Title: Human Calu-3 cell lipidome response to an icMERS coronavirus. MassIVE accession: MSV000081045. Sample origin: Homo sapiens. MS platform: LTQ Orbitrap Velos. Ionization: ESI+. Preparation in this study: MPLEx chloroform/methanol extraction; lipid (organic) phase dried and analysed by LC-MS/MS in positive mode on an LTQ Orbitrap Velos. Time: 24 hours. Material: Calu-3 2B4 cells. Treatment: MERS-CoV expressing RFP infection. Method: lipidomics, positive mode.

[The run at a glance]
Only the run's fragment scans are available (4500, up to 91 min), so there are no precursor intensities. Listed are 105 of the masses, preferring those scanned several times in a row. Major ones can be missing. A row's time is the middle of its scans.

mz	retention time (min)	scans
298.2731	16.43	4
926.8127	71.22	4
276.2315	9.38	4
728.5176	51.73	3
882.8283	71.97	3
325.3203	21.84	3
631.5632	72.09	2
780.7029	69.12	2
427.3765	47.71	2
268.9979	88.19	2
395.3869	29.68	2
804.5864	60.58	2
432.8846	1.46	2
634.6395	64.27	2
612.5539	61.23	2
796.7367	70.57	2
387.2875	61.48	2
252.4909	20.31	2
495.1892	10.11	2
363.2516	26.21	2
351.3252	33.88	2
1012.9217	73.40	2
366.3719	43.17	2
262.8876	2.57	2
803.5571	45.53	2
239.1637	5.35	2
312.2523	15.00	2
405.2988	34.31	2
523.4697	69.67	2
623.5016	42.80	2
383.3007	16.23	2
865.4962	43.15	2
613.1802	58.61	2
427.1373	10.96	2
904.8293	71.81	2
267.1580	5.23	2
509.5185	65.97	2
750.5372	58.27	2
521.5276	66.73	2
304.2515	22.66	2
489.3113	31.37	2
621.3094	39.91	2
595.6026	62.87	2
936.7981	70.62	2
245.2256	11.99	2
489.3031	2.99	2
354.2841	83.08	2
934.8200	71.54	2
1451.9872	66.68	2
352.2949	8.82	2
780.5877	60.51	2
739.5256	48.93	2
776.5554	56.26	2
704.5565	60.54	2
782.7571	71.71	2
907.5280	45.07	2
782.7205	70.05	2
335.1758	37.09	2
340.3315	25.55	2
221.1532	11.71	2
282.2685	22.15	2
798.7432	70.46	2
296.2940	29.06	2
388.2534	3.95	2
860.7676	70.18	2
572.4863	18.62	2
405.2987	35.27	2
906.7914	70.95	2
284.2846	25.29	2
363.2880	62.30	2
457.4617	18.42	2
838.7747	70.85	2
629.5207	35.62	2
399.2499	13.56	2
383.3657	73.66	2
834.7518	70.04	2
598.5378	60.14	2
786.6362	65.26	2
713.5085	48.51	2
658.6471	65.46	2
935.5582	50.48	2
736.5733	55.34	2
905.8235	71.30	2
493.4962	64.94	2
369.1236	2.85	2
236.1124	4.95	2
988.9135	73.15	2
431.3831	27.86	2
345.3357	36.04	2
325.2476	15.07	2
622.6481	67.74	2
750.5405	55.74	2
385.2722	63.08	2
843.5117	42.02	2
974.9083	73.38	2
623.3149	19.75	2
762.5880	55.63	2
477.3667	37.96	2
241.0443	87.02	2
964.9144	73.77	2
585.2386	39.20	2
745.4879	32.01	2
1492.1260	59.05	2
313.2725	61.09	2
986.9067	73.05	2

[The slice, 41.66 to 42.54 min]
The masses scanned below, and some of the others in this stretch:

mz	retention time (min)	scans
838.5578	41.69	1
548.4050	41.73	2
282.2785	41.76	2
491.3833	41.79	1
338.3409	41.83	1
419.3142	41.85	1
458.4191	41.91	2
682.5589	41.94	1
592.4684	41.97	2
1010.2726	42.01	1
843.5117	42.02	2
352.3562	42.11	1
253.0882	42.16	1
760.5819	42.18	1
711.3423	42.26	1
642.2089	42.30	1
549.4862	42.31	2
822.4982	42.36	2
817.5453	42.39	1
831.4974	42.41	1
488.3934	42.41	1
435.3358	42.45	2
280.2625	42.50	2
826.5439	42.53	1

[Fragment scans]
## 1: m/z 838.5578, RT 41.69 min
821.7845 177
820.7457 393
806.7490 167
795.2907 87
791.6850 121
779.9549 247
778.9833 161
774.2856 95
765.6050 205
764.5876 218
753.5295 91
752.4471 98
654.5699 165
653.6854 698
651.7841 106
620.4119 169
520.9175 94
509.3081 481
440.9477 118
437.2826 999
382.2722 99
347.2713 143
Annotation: Tentative composition C46H81NO10P+. A better scan would help confirm this.

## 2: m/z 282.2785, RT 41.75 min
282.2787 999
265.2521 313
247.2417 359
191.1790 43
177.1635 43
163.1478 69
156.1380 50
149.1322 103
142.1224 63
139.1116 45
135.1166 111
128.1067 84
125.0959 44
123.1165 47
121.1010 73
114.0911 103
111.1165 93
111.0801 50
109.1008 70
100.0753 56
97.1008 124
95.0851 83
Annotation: Tentatively the lipid FA 18:1 amide (C18H35NO, [M+H]+). Estimated probability 0.61.
Peak assignments: 95.0851 C7H11+ | 97.1008 C7H13+ | 100.0753 C5H10NO+ | 109.1008 C8H13+ | 111.0801 C7H11O+ | 111.1165 C8H15+ | 114.0911 C6H12NO+ | 121.1010 C9H13+ | 123.1165 C9H15+ | 125.0959 C8H13O+ | 128.1067 C7H14NO+ | 135.1166 C10H15+ | 139.1116 C9H15O+ | 142.1224 C8H16NO+ | 149.1322 C11H17+ | 156.1380 C9H18NO+ | 247.2417 C18H31+ loss of H2O + NH3 | 265.2521 C18H33O+ loss of NH3 | 282.2787 C18H36NO+ precursor

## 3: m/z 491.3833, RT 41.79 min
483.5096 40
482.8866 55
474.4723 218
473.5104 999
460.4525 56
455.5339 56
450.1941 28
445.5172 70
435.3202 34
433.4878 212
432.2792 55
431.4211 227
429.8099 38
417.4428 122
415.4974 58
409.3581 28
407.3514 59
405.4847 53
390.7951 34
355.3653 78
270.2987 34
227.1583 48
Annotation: Tentative composition C29H51N2O4+. A better scan would help confirm this. Much of the strong signal is not assigned to this ion.

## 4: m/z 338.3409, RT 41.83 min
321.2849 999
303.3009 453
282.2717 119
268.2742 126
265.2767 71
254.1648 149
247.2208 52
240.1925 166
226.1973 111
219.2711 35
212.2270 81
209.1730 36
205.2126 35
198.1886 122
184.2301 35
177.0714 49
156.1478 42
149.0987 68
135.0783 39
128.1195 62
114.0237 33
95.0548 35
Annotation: Tentative composition C22H44NO+. A better scan would help confirm this.

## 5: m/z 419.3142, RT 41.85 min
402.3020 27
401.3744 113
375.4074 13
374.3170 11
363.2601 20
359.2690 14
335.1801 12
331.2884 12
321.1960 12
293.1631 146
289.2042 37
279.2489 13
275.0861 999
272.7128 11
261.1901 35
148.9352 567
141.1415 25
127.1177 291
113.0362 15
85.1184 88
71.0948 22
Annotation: Ion formula C26H43O4+; adduct and structure open. A better scan would help confirm this. Much of the strong signal is not assigned to this ion.

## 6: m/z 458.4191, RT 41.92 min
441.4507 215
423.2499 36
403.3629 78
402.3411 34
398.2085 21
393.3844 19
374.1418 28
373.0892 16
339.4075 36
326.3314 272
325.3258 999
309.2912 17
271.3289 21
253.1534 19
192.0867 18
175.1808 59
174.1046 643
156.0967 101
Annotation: Ion formula C27H56NO4+; adduct and structure open. A better scan would help confirm this.

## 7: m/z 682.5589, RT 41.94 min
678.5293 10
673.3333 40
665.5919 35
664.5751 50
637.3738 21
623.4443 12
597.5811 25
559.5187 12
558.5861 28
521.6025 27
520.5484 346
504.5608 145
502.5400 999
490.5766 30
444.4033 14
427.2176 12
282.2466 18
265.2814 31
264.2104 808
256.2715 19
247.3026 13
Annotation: Ion formula C40H76NO7+; adduct and structure open. A better scan would help confirm this.

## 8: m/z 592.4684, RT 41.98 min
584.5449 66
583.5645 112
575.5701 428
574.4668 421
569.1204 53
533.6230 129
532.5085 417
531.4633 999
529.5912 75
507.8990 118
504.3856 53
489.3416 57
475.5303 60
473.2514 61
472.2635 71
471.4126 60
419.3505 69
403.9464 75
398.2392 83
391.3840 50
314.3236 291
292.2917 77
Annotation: Ion formula C32H67NO6P+; adduct and structure open. A better scan would help confirm this.

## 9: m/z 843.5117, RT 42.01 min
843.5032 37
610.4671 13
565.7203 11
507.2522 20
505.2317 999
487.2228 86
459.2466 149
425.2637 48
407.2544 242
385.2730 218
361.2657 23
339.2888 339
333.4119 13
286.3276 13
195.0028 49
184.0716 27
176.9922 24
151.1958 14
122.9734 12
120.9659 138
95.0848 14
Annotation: Tentative composition C46H77NaO10P+.
Peak assignments: 195.0028 C3H9NaO6P+ | 339.2888 C21H39O3+ | 385.2730 C25H37O3+ | 459.2466 C21H41NaO7P+ | 843.5032 C46H77NaO10P+ precursor

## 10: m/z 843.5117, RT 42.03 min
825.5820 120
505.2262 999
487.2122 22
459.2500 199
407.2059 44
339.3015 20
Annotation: Tentative composition C46H77NaO10P+. A better scan would help confirm this. Much of the strong signal is not assigned to this ion.

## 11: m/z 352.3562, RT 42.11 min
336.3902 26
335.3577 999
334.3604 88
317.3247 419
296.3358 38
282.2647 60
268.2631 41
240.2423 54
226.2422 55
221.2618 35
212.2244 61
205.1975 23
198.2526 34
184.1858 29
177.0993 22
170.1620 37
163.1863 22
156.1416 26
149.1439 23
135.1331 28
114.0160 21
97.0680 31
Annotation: Ion formula C23H46NO+; adduct and structure open. A better scan would help confirm this.

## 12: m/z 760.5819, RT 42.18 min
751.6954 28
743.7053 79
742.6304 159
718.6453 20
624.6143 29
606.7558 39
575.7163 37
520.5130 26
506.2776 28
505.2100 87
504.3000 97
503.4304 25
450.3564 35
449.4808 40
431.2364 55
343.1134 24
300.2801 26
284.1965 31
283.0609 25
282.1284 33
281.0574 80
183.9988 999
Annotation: Ion formula C42H83NO8P+; adduct and structure open. A better scan would help confirm this.

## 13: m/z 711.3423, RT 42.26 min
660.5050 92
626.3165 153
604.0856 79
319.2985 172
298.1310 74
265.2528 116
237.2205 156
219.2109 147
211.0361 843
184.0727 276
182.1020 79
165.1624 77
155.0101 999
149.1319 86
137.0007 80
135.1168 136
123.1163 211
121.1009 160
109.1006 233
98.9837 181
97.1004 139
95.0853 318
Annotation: Low-mass fragments fit 149.1319 C11H17+, 135.1168 C10H15+, 123.1163 C9H15+, 121.1009 C9H13+, 109.1006 C8H13+, 97.1004 C7H13+, 95.0853 C7H11+.

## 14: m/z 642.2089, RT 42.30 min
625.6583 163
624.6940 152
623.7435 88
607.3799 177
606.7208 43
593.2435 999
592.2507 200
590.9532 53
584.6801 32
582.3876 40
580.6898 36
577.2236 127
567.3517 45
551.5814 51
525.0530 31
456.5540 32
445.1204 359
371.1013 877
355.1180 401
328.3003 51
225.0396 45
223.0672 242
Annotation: Likely siloxane background ion. A better scan would help confirm this. Estimated probability 0.93.

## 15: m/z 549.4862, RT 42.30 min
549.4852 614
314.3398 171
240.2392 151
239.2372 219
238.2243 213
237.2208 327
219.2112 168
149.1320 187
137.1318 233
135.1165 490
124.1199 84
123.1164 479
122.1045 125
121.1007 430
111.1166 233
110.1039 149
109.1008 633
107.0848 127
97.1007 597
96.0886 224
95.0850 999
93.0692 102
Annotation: C35H65O4+; most likely C35H66O5 as [M+H-H2O]+. No structure assigned. Estimated probability 0.88.
Peak assignments: 93.0692 C7H9+ | 95.0850 C7H11+ | 97.1007 C7H13+ | 107.0848 C8H11+ | 109.1008 C8H13+ | 111.1166 C8H15+ | 121.1007 C9H13+ | 123.1164 C9H15+ | 135.1165 C10H15+ | 137.1318 C10H17+ | 149.1320 C11H17+ | 219.2112 C16H27+ | 237.2208 C16H29O+ | 239.2372 C16H31O+ | 549.4852 C35H65O4+ precursor

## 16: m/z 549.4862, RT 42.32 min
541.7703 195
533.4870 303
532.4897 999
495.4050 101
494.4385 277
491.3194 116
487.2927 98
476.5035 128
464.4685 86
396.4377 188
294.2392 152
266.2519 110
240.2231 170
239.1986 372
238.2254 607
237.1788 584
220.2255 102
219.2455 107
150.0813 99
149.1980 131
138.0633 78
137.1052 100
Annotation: Ion formula C35H65O4+; adduct and structure open. A better scan would help confirm this. Much of the strong signal is not assigned to this ion.

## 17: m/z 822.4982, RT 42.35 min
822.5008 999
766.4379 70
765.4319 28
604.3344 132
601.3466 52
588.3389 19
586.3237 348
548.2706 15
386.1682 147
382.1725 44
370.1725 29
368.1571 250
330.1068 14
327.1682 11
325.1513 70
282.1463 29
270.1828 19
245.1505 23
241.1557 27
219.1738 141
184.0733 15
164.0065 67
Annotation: C48H69N3NaO7+; most likely C48H69N3O7 as [M+Na]+. No structure assigned. Estimated probability 0.89.
Peak assignments: 164.0065 C4H3N3NaO3+ | 219.1738 C15H23O+ | 241.1557 C15H22NaO+ | 245.1505 C14H22NaO2+ | 270.1828 C16H25NNaO+ | 282.1463 C16H21NNaO2+ | 325.1513 C17H22N2NaO3+ | 368.1571 C18H23N3NaO4+ | 370.1725 C18H25N3NaO4+ | 382.1725 C19H25N3NaO4+ | 386.1682 C18H25N3NaO5+ | 548.2706 C29H39N3NaO6+ | 588.3389 C33H47N3NaO5+ | 601.3466 C36H50NaO6+ | 766.4379 C44H61N3NaO7+ loss of C4H8 | 822.5008 C48H69N3NaO7+ precursor
Possible structures for C48H69N3O7 [M+Na]+ (probability): CC(C)(C)c1cc(Cn2c(=O)n(Cc3cc(C(C)(C)C)c(O)c(C(C)(C)C)c3)c(=O)n(Cc3cc(C(C)(C)C)c(O)c(C(C)(C)CO)c3)c2=O)cc(C(C)(C)C)c1O (in silico), p=0.07 | CC(C)(C)c1cc(Cn2c(=O)n(Cc3cc(C(C)(C)C)c(O)c(C(C)(C)C)c3)c(=O)n(C(O)c3cc(C(C)(C)C)c(O)c(C(C)(C)C)c3)c2=O)cc(C(C)(C)C)c1O (in silico), p=0.04 | CC(C)(C)c1cc(Cn2c(=O)n(Cc3cc(C(C)(C)C)c(O)c(C(C)(C)C)c3)c(=O)n(Cc3cc(C(C)(C)C)c(O)c(C(C)(C)C)c3O)c2=O)cc(C(C)(C)C)c1O (in silico), p=0.04 | none of these, p=0.85

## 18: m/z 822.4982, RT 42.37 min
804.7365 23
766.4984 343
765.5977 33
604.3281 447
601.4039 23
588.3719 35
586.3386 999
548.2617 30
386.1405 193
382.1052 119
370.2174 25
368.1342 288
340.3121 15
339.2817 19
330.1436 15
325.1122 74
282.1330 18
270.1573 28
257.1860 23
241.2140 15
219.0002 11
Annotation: C48H69N3NaO7+; most likely C48H69N3O7 as [M+Na]+. No structure assigned. A better scan would help confirm this. Estimated probability 0.83.
Peak assignments: 386.1405 C27H18N2O+• | 586.3386 C37H45N3NaO2+ | 604.3281 C36H46NO7+ | 766.4984 C47H69NNaO6+ loss of CN2O
Possible structures for C48H69N3O7 [M+Na]+ (probability): CC(C)(C)c1cc(Cn2c(=O)n(Cc3cc(C(C)(C)C)c(O)c(C(C)(C)C)c3)c(=O)n(Cc3cc(C(C)(C)C)c(O)c(C(C)(C)CO)c3)c2=O)cc(C(C)(C)C)c1O (in silico), p=0.05 | CC(C)(C)c1cc(Cn2c(=O)n(Cc3cc(C(C)(C)C)c(O)c(C(C)(C)C)c3)c(=O)n(C(O)c3cc(C(C)(C)C)c(O)c(C(C)(C)C)c3)c2=O)cc(C(C)(C)C)c1O (in silico), p=0.03 | CC(C)(C)c1cc(Cn2c(=O)n(Cc3cc(C(C)(C)C)c(O)c(C(C)(C)C)c3)c(=O)n(Cc3cc(C(C)(C)C)c(O)c(C(C)(C)C)c3O)c2=O)cc(C(C)(C)C)c1O (in silico), p=0.03 | none of these, p=0.89

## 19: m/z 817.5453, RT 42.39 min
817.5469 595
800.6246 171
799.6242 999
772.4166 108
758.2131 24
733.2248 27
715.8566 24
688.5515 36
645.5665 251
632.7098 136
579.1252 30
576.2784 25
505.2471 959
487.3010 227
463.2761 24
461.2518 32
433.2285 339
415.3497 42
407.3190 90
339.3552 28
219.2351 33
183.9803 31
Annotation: Elutes with scan 17, and together they fit one molecule, C48H69N3O7, as [M+Na]+ there and [M+NH4]+ here. That would make the ion C48H73N4O7+.

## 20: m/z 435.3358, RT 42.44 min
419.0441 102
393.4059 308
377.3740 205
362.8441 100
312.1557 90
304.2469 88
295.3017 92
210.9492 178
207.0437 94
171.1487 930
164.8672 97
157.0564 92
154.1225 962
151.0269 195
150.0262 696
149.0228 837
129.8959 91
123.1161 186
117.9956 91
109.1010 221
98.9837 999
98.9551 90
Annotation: Low-mass fragments fit 171.1487 C9H19N2O+, 154.1225 C9H16NO+, 123.1161 C9H15+, 109.1010 C8H13+.

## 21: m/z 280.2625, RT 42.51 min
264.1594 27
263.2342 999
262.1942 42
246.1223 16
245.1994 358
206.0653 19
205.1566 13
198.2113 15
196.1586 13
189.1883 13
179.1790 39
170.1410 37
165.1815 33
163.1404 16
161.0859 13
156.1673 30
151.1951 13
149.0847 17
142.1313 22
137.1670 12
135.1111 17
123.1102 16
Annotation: Ion formula C18H34NO+; adduct and structure open. A better scan would help confirm this.

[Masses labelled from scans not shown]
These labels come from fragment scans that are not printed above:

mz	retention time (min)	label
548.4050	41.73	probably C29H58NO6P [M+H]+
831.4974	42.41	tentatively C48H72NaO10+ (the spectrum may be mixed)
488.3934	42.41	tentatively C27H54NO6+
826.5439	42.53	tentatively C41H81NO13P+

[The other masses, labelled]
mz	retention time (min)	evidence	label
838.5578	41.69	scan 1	tentatively C46H81NO10P+
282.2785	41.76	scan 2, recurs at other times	tentatively FA 18:1 amide, C18H35NO [M+H]+, usually a lab contaminant (perhaps background, or a peak's tail)
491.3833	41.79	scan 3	tentatively C29H51N2O4+ (the spectrum may be mixed)
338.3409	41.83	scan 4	tentatively C22H44NO+
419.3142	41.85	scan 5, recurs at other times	probably C26H43O4+ (the spectrum may be mixed) (perhaps background, or a peak's tail)
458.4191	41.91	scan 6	probably C27H56NO4+
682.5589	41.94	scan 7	probably C40H76NO7+
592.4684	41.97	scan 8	probably C32H67NO6P+
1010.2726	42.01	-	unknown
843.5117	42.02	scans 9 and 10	tentatively C46H77NaO10P+
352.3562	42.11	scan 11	probably C23H46NO+
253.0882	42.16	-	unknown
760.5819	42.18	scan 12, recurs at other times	probably C42H83NO8P+ (perhaps background, or a peak's tail)
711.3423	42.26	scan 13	unknown
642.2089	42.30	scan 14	probably a siloxane background ion
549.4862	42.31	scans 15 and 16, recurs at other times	probably C35H66O5 [M+H-H2O]+ (perhaps background, or a peak's tail)
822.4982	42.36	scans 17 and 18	probably C48H69N3O7 [M+Na]+
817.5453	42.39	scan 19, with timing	probably [M+NH4]+ of the molecule that gives 822.4982 (C48H69N3O7)
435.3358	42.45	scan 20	unknown
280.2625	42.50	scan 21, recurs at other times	probably C18H34NO+ (perhaps background, or a peak's tail)

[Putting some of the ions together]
- At 42.36 min, 2 masses probably come from one molecule, C48H69N3O7: 822.4982 [M+Na]+ and 817.5453 [M+NH4]+.